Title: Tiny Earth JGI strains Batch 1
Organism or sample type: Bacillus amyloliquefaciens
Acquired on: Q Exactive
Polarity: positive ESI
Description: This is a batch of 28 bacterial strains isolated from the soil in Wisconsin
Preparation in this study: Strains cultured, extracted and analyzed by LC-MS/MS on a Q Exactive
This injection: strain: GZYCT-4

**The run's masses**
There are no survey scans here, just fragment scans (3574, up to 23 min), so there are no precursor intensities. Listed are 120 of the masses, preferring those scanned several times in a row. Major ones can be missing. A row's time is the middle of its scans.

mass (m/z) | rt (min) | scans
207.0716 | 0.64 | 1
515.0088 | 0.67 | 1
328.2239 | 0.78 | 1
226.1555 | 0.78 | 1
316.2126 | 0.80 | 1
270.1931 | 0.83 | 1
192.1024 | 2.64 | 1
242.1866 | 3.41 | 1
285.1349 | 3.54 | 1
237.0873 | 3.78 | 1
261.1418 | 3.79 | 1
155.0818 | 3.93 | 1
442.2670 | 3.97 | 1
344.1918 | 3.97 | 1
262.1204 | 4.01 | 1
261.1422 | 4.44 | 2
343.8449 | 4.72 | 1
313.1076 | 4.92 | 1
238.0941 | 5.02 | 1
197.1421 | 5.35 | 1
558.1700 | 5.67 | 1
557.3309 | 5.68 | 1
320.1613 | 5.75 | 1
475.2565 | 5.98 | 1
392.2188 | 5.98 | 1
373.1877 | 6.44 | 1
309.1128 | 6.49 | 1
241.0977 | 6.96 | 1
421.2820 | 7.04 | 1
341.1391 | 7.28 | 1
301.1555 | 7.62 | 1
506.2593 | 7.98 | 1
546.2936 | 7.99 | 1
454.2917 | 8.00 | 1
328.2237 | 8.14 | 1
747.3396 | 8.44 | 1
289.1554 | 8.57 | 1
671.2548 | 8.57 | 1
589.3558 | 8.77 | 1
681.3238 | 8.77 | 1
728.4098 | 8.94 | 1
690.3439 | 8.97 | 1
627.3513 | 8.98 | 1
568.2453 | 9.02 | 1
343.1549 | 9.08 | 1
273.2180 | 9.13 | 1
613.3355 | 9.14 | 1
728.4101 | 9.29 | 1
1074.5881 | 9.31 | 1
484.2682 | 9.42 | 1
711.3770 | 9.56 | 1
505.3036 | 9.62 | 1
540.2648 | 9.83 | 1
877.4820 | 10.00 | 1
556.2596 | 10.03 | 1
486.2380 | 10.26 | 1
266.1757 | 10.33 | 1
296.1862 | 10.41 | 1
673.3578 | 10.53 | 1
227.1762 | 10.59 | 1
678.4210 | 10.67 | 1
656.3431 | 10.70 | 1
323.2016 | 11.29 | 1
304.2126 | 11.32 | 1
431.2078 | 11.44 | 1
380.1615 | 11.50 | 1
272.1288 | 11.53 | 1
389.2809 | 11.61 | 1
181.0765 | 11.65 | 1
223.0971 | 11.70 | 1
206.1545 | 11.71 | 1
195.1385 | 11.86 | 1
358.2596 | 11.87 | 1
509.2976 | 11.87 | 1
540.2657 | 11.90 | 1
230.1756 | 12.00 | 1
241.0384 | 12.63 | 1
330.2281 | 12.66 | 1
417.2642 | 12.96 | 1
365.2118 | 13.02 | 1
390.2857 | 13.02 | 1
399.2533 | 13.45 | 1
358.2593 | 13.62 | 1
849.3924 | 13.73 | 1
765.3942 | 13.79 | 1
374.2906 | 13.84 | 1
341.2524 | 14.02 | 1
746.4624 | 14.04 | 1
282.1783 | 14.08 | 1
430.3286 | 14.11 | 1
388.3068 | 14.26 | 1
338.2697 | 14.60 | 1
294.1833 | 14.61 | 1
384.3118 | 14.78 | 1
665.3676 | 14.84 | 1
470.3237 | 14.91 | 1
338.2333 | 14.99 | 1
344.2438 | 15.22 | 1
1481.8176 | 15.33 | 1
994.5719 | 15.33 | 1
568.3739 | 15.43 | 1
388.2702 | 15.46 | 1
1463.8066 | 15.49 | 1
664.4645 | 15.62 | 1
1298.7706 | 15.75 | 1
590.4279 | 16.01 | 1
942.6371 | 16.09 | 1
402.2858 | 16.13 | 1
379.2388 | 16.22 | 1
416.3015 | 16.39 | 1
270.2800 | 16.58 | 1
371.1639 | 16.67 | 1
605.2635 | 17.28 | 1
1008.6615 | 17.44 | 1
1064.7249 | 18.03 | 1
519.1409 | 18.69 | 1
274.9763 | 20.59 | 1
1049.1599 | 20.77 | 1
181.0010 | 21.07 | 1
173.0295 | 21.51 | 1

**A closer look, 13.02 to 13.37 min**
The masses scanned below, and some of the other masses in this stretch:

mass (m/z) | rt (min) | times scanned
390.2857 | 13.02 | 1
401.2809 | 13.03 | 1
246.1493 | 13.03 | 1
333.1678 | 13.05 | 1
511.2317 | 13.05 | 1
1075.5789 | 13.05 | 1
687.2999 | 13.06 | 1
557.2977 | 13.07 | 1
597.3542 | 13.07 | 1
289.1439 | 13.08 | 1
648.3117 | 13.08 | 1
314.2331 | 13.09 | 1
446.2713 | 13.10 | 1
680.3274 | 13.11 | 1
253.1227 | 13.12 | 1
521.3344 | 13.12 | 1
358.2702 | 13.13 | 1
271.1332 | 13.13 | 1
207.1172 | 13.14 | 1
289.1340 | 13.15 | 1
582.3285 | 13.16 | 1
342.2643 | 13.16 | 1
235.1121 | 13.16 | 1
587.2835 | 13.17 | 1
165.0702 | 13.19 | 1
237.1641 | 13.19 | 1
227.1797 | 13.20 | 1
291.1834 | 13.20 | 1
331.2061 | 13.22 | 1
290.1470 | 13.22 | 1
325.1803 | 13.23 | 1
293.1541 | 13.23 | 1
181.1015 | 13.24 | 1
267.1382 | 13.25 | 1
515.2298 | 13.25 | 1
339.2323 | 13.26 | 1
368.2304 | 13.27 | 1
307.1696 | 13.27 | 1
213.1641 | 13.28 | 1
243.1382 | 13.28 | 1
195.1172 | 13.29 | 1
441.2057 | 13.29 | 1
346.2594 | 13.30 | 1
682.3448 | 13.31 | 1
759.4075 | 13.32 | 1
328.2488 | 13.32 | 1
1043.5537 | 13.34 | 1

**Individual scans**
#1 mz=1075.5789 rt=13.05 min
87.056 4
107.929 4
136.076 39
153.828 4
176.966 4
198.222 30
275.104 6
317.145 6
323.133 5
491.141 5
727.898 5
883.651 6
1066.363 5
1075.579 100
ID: Fragments with one fitting formula: 136.076 C8H10NO+, 87.056 C3H7N2O+. Commonly read as 136.076 (tyrosine immonium), though other structures fit. Formula: undetermined. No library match.

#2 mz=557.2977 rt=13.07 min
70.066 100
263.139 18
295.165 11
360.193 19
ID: Ion C29H41N4O7+, likely [M+H]+ of C29H40N4O7; structure open. (p = 0.98). Class: Polypeptides.
Annotated peaks:
- 360.193 C19H26N3O4+
- 263.139 C14H19N2O3+
- 70.066 C4H8N+

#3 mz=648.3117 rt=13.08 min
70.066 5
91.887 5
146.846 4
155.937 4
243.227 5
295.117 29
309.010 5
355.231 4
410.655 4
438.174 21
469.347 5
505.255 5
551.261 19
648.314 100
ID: Tentative composition C31H43N7NaO7+. Another ion of the same compound would help confirm this. (p = 0.65).
Annotated peaks:
- 648.314 precursor
- 551.261 C26H36N6NaO6+ (C5H7NO lost)
- 505.255 C25H34N6NaO4+
- 438.174 C17H24N7O7+
- 355.231 C12H31N6O6+
- 70.066 C4H8N+

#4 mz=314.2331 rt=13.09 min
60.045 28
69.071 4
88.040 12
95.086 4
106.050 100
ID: Composition C17H32NO4+; not identified further. (p = 0.99). Class: Carboxylic acids and derivatives.
Annotated peaks:
- 106.050 C3H8NO3+
- 95.086 C7H11+
- 88.040 C3H6NO2+
- 69.071 C5H9+
- 60.045 C2H6NO+

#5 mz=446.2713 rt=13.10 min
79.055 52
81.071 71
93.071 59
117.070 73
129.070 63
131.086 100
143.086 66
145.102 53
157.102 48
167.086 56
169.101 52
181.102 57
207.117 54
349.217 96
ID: Fragments with one fitting formula: 169.101 C13H13+, 157.102 C12H13+, 145.102 C11H13+, 143.086 C11H11+, 131.086 C10H11+, 129.070 C10H9+, 117.070 C9H9+, 93.071 C7H9+, 81.071 C6H9+, 79.055 C6H7+. Ranked ion formulas (unconfirmed): C29H36NO3+ 0.28. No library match.

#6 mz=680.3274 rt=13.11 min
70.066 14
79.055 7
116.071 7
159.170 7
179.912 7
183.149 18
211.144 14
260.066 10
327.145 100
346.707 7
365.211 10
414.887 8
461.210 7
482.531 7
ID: Fragments with one fitting formula: 116.071 C5H10NO2+, 79.055 C6H7+. Formula: undetermined. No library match.

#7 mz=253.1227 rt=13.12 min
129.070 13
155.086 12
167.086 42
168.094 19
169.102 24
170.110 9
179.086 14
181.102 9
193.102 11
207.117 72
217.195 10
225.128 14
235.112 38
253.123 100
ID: Composition C17H17O2+; not identified further. (p = 0.99).
Annotated peaks:
- 253.123 precursor
- 235.112 C17H15O+ (H2O lost)
- 225.128 C16H17O+ (CO lost)
- 207.117 C16H15+ (CH2O2 lost)
- 193.102 C15H13+ (C2H4O2 lost)
- 181.102 C14H13+ (C3H4O2 lost)
- 179.086 C14H11+ (C3H6O2 lost)
- 170.110 C13H14+•
- 169.102 C13H13+ (C4H4O2 lost)
- 168.094 C13H12+•
- 167.086 C13H11+ (C4H6O2 lost)
- 155.086 C12H11+ (C5H6O2 lost)
- 129.070 C10H9+

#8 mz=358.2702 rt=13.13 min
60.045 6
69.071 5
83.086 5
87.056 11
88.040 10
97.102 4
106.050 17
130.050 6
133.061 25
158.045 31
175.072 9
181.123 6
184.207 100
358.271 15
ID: Fragments with one fitting formula: 158.045 C6H8NO4+, 130.050 C5H8NO3+, 106.050 C3H8NO3+, 88.040 C3H6NO2+, 87.056 C3H7N2O+. Formula: undetermined. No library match.

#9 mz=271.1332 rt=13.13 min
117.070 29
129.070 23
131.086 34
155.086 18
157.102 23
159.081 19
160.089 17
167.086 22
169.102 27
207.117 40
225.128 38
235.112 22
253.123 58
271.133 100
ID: Composition C17H19O3+; not identified further. (p = 1.00).
Annotated peaks:
- 271.133 precursor
- 253.123 C17H17O2+ (H2O lost)
- 235.112 C17H15O+ (2 H2O lost)
- 225.128 C16H17O+ (CH2O2 lost)
- 207.117 C16H15+ (CH2O2 + H2O lost)
- 169.102 C13H13+
- 167.086 C13H11+
- 160.089 C11H12O+•
- 159.081 C11H11O+
- 157.102 C12H13+
- 155.086 C12H11+
- 131.086 C10H11+
- 129.070 C10H9+
- 117.070 C9H9+

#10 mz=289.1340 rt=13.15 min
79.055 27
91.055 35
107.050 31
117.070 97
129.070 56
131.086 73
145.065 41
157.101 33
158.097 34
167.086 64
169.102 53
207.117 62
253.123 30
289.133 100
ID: Composition C19H17N2O+; not identified further. This scan alone may not settle the call. (p = 0.94).
Annotated peaks:
- 289.133 precursor
- 207.117 C16H15+ (C3H2N2O lost)
- 169.102 C13H13+
- 167.086 C13H11+
- 158.097 C11H12N+
- 157.101 C12H13+
- 145.065 C10H9O+
- 131.086 C10H11+
- 129.070 C10H9+
- 117.070 C9H9+
- 107.050 C7H7O+
- 91.055 C7H7+
- 79.055 C6H7+

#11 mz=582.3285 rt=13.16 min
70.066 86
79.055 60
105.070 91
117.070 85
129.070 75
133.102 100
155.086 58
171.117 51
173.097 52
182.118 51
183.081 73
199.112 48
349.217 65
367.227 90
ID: Composition C30H48NO10+; not identified further. (p = 0.97).
Annotated peaks:
- 199.112 C14H15O+
- 183.081 C13H11O+
- 182.118 C10H16NO2+
- 173.097 C12H13O+
- 171.117 C13H15+
- 155.086 C12H11+
- 133.102 C10H13+
- 129.070 C10H9+
- 117.070 C9H9+
- 105.070 C8H9+
- 79.055 C6H7+

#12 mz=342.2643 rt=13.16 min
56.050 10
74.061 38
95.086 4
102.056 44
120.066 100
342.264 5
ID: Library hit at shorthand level: FA 15:1 amide of threonine | C19H35NO4 | [M+H]+. The chain is known only by its carbons and double bonds. Compound class: N-acyl amide.
Annotated peaks:
- 342.264 precursor
- 120.066 C4H10NO3+
- 102.056 C4H8NO2+
- 95.086 C7H11+
- 74.061 C3H8NO+
- 56.050 C3H6N+

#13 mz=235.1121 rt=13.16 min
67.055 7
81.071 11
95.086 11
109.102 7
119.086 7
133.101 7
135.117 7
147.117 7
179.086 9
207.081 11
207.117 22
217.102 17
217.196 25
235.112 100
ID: Tentative composition C17H15O+. (p = 0.61).
Annotated peaks:
- 235.112 precursor
- 217.102 C17H13+ (H2O lost)
- 207.117 C16H15+ (CO lost)
- 207.081 C15H11O+ (C2H4 lost)
- 179.086 C14H11+ (C3H4O lost)
- 119.086 C9H11+
- 81.071 C6H9+
- 67.055 C5H7+

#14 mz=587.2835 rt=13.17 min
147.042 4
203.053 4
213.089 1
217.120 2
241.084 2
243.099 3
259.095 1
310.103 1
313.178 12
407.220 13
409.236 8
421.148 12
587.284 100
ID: Ion C30H44NaO10+, likely [M+Na]+ of C30H44O10; structure open. (p = 0.98).
Chance of each structure for C30H44O10 [M+Na]+:
- Macrolactin R, CC1CCCC=CC=CC(O)CC(O)CC=CC=CC(OC2OC(CO)C(O)C(O)C2O)CC=CC=CC(=O)O1 (0.44)
- Bamemacrolactin C, CC1CCC(O)C=CC=CCCC(O)CC=CC=CC(OC2OC(CO)C(O)C(O)C2O)CC=CC=CC(=O)O1 (0.05)
- not listed (0.51)
Annotated peaks:
- 587.284 precursor
- 421.148 C19H26NaO9+
- 409.236 C24H34NaO4+
- 407.220 C24H32NaO4+
- 313.178 C18H26NaO3+
- 259.095 C13H16NaO4+
- 243.099 C13H16NaO3+
- 241.084 C13H14NaO3+
- 217.120 C12H18NaO2+
- 213.089 C12H14NaO2+
- 203.053 C6H12NaO6+
- 147.042 C7H8NaO2+

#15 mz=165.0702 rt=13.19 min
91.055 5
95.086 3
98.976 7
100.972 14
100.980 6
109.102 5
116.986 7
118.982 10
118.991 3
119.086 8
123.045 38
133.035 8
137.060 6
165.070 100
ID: Fragments with one fitting formula: 91.055 C7H7+. Formula: undetermined. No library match.

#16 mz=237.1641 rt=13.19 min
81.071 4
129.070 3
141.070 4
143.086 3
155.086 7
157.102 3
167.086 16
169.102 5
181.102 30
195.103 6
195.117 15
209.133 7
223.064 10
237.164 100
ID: Composition C18H21+; not identified further. (p = 0.96).
Annotated peaks:
- 237.164 precursor
- 209.133 C16H17+ (C2H4 lost)
- 195.117 C15H15+ (C3H6 lost)
- 181.102 C14H13+ (C4H8 lost)
- 169.102 C13H13+ (C5H8 lost)
- 167.086 C13H11+ (C5H10 lost)
- 157.102 C12H13+ (C6H8 lost)
- 155.086 C12H11+ (C6H10 lost)
- 143.086 C11H11+ (C7H10 lost)
- 141.070 C11H9+ (C7H12 lost)
- 129.070 C10H9+
- 81.071 C6H9+

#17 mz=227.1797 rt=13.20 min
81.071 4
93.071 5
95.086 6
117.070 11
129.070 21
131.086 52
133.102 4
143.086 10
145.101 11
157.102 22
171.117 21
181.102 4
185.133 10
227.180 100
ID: Composition C17H23+; not identified further. (p = 1.00).
Annotated peaks:
- 227.180 precursor
- 185.133 C14H17+ (C3H6 lost)
- 171.117 C13H15+ (C4H8 lost)
- 157.102 C12H13+ (C5H10 lost)
- 145.101 C11H13+ (C6H10 lost)
- 143.086 C11H11+ (C6H12 lost)
- 133.102 C10H13+ (C7H10 lost)
- 131.086 C10H11+ (C7H12 lost)
- 129.070 C10H9+ (C7H14 lost)
- 117.070 C9H9+
- 95.086 C7H11+
- 93.071 C7H9+
- 81.071 C6H9+

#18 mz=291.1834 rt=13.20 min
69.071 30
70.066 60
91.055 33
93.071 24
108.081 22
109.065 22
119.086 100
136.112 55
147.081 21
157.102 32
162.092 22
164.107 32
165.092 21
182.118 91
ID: Fragments with one fitting formula: 164.107 C10H14NO+, 162.092 C10H12NO+, 157.102 C12H13+, 136.112 C9H14N+, 119.086 C9H11+, 108.081 C7H10N+, 93.071 C7H9+, 91.055 C7H7+. Commonly read as 91.055 (benzyl or tropylium), though other structures fit. Formula: undetermined. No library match.

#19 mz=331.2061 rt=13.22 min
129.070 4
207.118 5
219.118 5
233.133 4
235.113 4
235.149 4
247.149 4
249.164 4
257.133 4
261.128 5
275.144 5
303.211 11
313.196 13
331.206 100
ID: Tentative composition C24H27O+. (p = 0.76).
Annotated peaks:
- 331.206 precursor
- 313.196 C24H25+ (H2O lost)
- 303.211 C23H27+ (CO lost)
- 275.144 C20H19O+ (C4H8 lost)
- 261.128 C19H17O+ (C5H10 lost)
- 257.133 C20H17+ (C4H10O lost)
- 249.164 C19H21+ (C5H6O lost)
- 247.149 C19H19+ (C5H8O lost)
- 235.149 C18H19+ (C6H8O lost)
- 235.113 C17H15O+ (C7H12 lost)
- 233.133 C18H17+ (C6H10O lost)
- 219.118 C17H15+
- 207.118 C16H15+
- 129.070 C10H9+

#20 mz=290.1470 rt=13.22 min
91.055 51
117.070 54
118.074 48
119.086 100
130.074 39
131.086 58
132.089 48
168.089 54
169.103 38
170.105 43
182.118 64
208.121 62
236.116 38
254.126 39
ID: Losses from the precursor: 2 H2O to 254.126, 3 H2O to 236.116. Fragments with one fitting formula: 170.105 C6H12N5O+, 131.086 C10H11+, 119.086 C9H11+, 117.070 C9H9+, 91.055 C7H7+. Commonly read as 91.055 (benzyl or tropylium), though other structures fit. Ranked ion formulas (unconfirmed): C10H20N5O5+ 0.09. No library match.

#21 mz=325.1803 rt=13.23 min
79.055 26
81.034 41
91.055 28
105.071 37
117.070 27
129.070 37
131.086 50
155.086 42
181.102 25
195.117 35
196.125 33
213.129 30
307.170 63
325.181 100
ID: Composition C21H25O3+; not identified further. (p = 0.99).
Annotated peaks:
- 325.181 precursor
- 307.170 C21H23O2+ (H2O lost)
- 213.129 C15H17O+
- 196.125 C15H16+•
- 195.117 C15H15+
- 181.102 C14H13+
- 155.086 C12H11+
- 131.086 C10H11+
- 129.070 C10H9+
- 117.070 C9H9+
- 105.071 C8H9+
- 91.055 C7H7+
- 81.034 C5H5O+
- 79.055 C6H7+

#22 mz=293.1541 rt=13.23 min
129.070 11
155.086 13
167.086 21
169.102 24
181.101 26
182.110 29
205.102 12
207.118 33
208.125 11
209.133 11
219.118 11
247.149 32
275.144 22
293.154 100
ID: Composition C20H21O2+; not identified further. (p = 1.00).
Annotated peaks:
- 293.154 precursor
- 275.144 C20H19O+ (H2O lost)
- 247.149 C19H19+ (CH2O2 lost)
- 219.118 C17H15+ (C3H6O2 lost)
- 209.133 C16H17+ (C4H4O2 lost)
- 208.125 C16H16+•
- 207.118 C16H15+ (C4H6O2 lost)
- 205.102 C16H13+ (C4H8O2 lost)
- 182.110 C14H14+•
- 181.101 C14H13+
- 169.102 C13H13+
- 167.086 C13H11+
- 155.086 C12H11+
- 129.070 C10H9+

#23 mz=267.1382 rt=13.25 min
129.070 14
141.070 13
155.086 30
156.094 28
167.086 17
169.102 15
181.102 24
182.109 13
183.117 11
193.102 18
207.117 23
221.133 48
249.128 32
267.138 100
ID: Composition C18H19O2+; not identified further. (p = 0.99).
Annotated peaks:
- 267.138 precursor
- 249.128 C18H17O+ (H2O lost)
- 221.133 C17H17+ (CH2O2 lost)
- 207.117 C16H15+ (C2H4O2 lost)
- 193.102 C15H13+ (C3H6O2 lost)
- 183.117 C14H15+ (C4H4O2 lost)
- 182.109 C14H14+•
- 181.102 C14H13+ (C4H6O2 lost)
- 169.102 C13H13+ (C5H6O2 lost)
- 167.086 C13H11+
- 156.094 C12H12+•
- 155.086 C12H11+
- 141.070 C11H9+
- 129.070 C10H9+

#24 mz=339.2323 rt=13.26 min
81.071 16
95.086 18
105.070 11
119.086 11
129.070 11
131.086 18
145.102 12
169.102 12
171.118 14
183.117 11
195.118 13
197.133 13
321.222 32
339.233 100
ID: Composition C23H31O2+; not identified further. (p = 0.99).
Annotated peaks:
- 339.233 precursor
- 321.222 C23H29O+ (H2O lost)
- 197.133 C15H17+
- 195.118 C15H15+
- 183.117 C14H15+
- 171.118 C13H15+
- 169.102 C13H13+
- 145.102 C11H13+
- 131.086 C10H11+
- 129.070 C10H9+
- 119.086 C9H11+
- 105.070 C8H9+
- 95.086 C7H11+
- 81.071 C6H9+

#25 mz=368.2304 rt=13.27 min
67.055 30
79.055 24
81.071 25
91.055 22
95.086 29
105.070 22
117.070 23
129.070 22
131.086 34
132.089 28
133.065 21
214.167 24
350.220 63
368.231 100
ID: Composition C24H31O3+; not identified further. What was isolated is the M+1 isotope of that ion. (p = 0.94)

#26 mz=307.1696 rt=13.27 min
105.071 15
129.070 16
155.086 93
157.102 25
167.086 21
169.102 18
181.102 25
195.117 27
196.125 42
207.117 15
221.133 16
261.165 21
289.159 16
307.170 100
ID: Composition C21H23O2+; not identified further. (p = 1.00).
Annotated peaks:
- 307.170 precursor
- 289.159 C21H21O+ (H2O lost)
- 261.165 C20H21+ (CH2O2 lost)
- 221.133 C17H17+ (C4H6O2 lost)
- 207.117 C16H15+
- 196.125 C15H16+•
- 195.117 C15H15+
- 181.102 C14H13+
- 169.102 C13H13+
- 167.086 C13H11+
- 157.102 C12H13+
- 155.086 C12H11+
- 129.070 C10H9+
- 105.071 C8H9+

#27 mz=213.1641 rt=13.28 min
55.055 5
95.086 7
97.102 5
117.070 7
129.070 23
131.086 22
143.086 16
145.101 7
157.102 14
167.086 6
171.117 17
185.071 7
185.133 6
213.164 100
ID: Composition C16H21+; not identified further. (p = 1.00).
Annotated peaks:
- 213.164 precursor
- 185.133 C14H17+ (C2H4 lost)
- 171.117 C13H15+ (C3H6 lost)
- 157.102 C12H13+ (C4H8 lost)
- 145.101 C11H13+ (C5H8 lost)
- 143.086 C11H11+ (C5H10 lost)
- 131.086 C10H11+ (C6H10 lost)
- 129.070 C10H9+ (C6H12 lost)
- 117.070 C9H9+ (C7H12 lost)
- 97.102 C7H13+
- 95.086 C7H11+
- 55.055 C4H7+

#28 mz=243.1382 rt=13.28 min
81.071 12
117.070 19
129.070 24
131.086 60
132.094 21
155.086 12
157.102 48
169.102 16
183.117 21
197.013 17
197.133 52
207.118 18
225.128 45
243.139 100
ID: Composition C16H19O2+; not identified further. (p = 1.00).
Annotated peaks:
- 243.139 precursor
- 225.128 C16H17O+ (H2O lost)
- 207.118 C16H15+ (2 H2O lost)
- 197.133 C15H17+ (CH2O2 lost)
- 183.117 C14H15+ (C2H4O2 lost)
- 169.102 C13H13+ (C3H6O2 lost)
- 157.102 C12H13+ (C4H6O2 lost)
- 155.086 C12H11+ (C4H8O2 lost)
- 132.094 C10H12+•
- 131.086 C10H11+
- 129.070 C10H9+
- 117.070 C9H9+
- 81.071 C6H9+

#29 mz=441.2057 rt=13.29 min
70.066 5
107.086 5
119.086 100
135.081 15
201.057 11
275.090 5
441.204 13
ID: Fragments with one fitting formula: 135.081 C9H11O+, 119.086 C9H11+, 70.066 C4H8N+. Formula: undetermined. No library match.

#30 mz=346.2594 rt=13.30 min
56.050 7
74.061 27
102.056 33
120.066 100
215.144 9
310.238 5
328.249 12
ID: Ion C18H36NO5+, likely [M+H]+ of C18H35NO5; structure open. (p = 0.97). Class: Carboxylic acids and derivatives.
Annotated peaks:
- 328.249 C18H34NO4+ (H2O lost)
- 310.238 C18H32NO3+ (2 H2O lost)
- 215.144 C15H19O+
- 120.066 C4H10NO3+
- 102.056 C4H8NO2+
- 74.061 C3H8NO+
- 56.050 C3H6N+

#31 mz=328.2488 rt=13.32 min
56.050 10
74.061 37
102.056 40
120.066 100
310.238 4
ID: Comes out with scan 30, and the two masses fit one molecule, C18H35NO5, as [M+H]+ there and [M+H-H2O]+ here. The ion is then C18H34NO4+.
Annotated peaks:
- 310.238 C18H32NO3+ (H2O lost)
- 120.066 C4H10NO3+
- 102.056 C4H8NO2+
- 74.061 C3H8NO+
- 56.050 C3H6N+

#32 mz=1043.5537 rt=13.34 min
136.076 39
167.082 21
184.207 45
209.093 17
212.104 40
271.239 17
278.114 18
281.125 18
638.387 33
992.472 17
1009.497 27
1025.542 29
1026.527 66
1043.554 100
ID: Tentatively Iturin A, CC(C)CCCCCCCCC1CC(=O)NC(CC(N)=O)C(=O)NC(Cc2ccc(O)cc2)C(=O)NC(CC(N)=O)C(=O)NC(CCC(N)=O)C(=O)N2CCCC2C(=O)NC(CC(N)=O)C(=O)NC(CO)C(=O)N1 or a related isomer (C48H74N12O14, [M+H]+). (p = 0.51). Class: Peptidomimetics.
Annotated peaks:
- 1043.554 precursor
- 1026.527 C48H72N11O14+ (NH3 lost)
- 1025.542 C48H73N12O13+ (H2O lost)
- 281.125 C12H17N4O4+
- 278.114 C13H16N3O4+
- 271.239 C15H31N2O2+
- 212.104 C9H14N3O3+
- 209.093 C10H13N2O3+
- 184.207 C12H26N+
- 167.082 C8H11N2O2+
- 136.076 C8H10NO+

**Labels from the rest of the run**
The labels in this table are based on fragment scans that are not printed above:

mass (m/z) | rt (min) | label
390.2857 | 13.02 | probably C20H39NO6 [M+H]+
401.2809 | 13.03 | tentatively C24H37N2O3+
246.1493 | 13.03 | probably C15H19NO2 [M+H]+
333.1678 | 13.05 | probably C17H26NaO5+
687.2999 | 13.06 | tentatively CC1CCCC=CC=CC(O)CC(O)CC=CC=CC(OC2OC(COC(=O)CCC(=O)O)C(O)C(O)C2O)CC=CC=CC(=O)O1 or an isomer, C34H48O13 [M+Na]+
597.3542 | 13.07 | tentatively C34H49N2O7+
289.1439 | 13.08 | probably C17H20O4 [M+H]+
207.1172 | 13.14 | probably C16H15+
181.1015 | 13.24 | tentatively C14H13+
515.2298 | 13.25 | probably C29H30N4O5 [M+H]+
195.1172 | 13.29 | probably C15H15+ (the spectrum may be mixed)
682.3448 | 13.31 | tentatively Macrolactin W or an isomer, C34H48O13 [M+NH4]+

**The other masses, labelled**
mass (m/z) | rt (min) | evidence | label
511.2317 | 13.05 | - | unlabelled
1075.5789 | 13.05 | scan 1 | unlabelled
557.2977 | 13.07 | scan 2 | probably C29H40N4O7 [M+H]+
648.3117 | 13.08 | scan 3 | tentatively C31H43N7NaO7+
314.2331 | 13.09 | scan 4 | C17H32NO4+
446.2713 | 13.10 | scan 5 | unlabelled
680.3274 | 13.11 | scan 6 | unlabelled
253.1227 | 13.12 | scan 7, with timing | probably [M+H-2H2O]+ of the molecule that gives 289.1439 (C17H20O4)
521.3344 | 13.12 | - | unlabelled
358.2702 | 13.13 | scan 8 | unlabelled
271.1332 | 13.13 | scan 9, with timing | probably [M+H-H2O]+ of the molecule that gives 289.1439 (C17H20O4)
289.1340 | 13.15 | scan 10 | probably C19H17N2O+
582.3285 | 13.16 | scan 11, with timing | probably [M+NH4]+ of the molecule that gives 587.2835 (C30H44O10)
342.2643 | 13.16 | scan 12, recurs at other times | putatively FA 15:1 amide of threonine, C19H35NO4 [M+H]+ (perhaps background, or a peak's tail)
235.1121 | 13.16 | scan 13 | tentatively C17H15O+
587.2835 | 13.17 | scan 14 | probably C30H44O10 [M+Na]+
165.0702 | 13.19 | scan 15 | unlabelled
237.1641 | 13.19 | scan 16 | C18H21+
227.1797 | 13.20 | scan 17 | C17H23+
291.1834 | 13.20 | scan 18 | unlabelled
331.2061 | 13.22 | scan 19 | tentatively C24H27O+
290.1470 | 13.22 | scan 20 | unlabelled
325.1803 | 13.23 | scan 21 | C21H25O3+
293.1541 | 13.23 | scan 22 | C20H21O2+
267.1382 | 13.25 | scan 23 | C18H19O2+
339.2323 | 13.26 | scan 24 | C23H31O2+
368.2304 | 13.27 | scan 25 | perhaps an isotope peak of C24H31O3+
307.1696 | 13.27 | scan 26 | C21H23O2+
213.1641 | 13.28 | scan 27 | C16H21+
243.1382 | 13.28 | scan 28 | C16H19O2+
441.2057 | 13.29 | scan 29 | unlabelled
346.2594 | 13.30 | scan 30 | probably C18H35NO5 [M+H]+
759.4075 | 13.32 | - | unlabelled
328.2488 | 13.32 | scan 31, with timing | probably [M+H-H2O]+ of the molecule that gives 346.2594 (C18H35NO5)
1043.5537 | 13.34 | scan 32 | tentatively Iturin A or an isomer, C48H74N12O14 [M+H]+

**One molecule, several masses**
- At 13.08 min, 3 masses probably come from one molecule, C17H20O4: 289.1439 [M+H]+, 271.1332 [M+H-H2O]+ and 253.1227 [M+H-2H2O]+.
- At 13.17 min, 2 masses probably come from one molecule, C30H44O10: 587.2835 [M+Na]+ and 582.3285 [M+NH4]+.
- At 13.30 min, 2 masses probably come from one molecule, C18H35NO5: 346.2594 [M+H]+ and 328.2488 [M+H-H2O]+.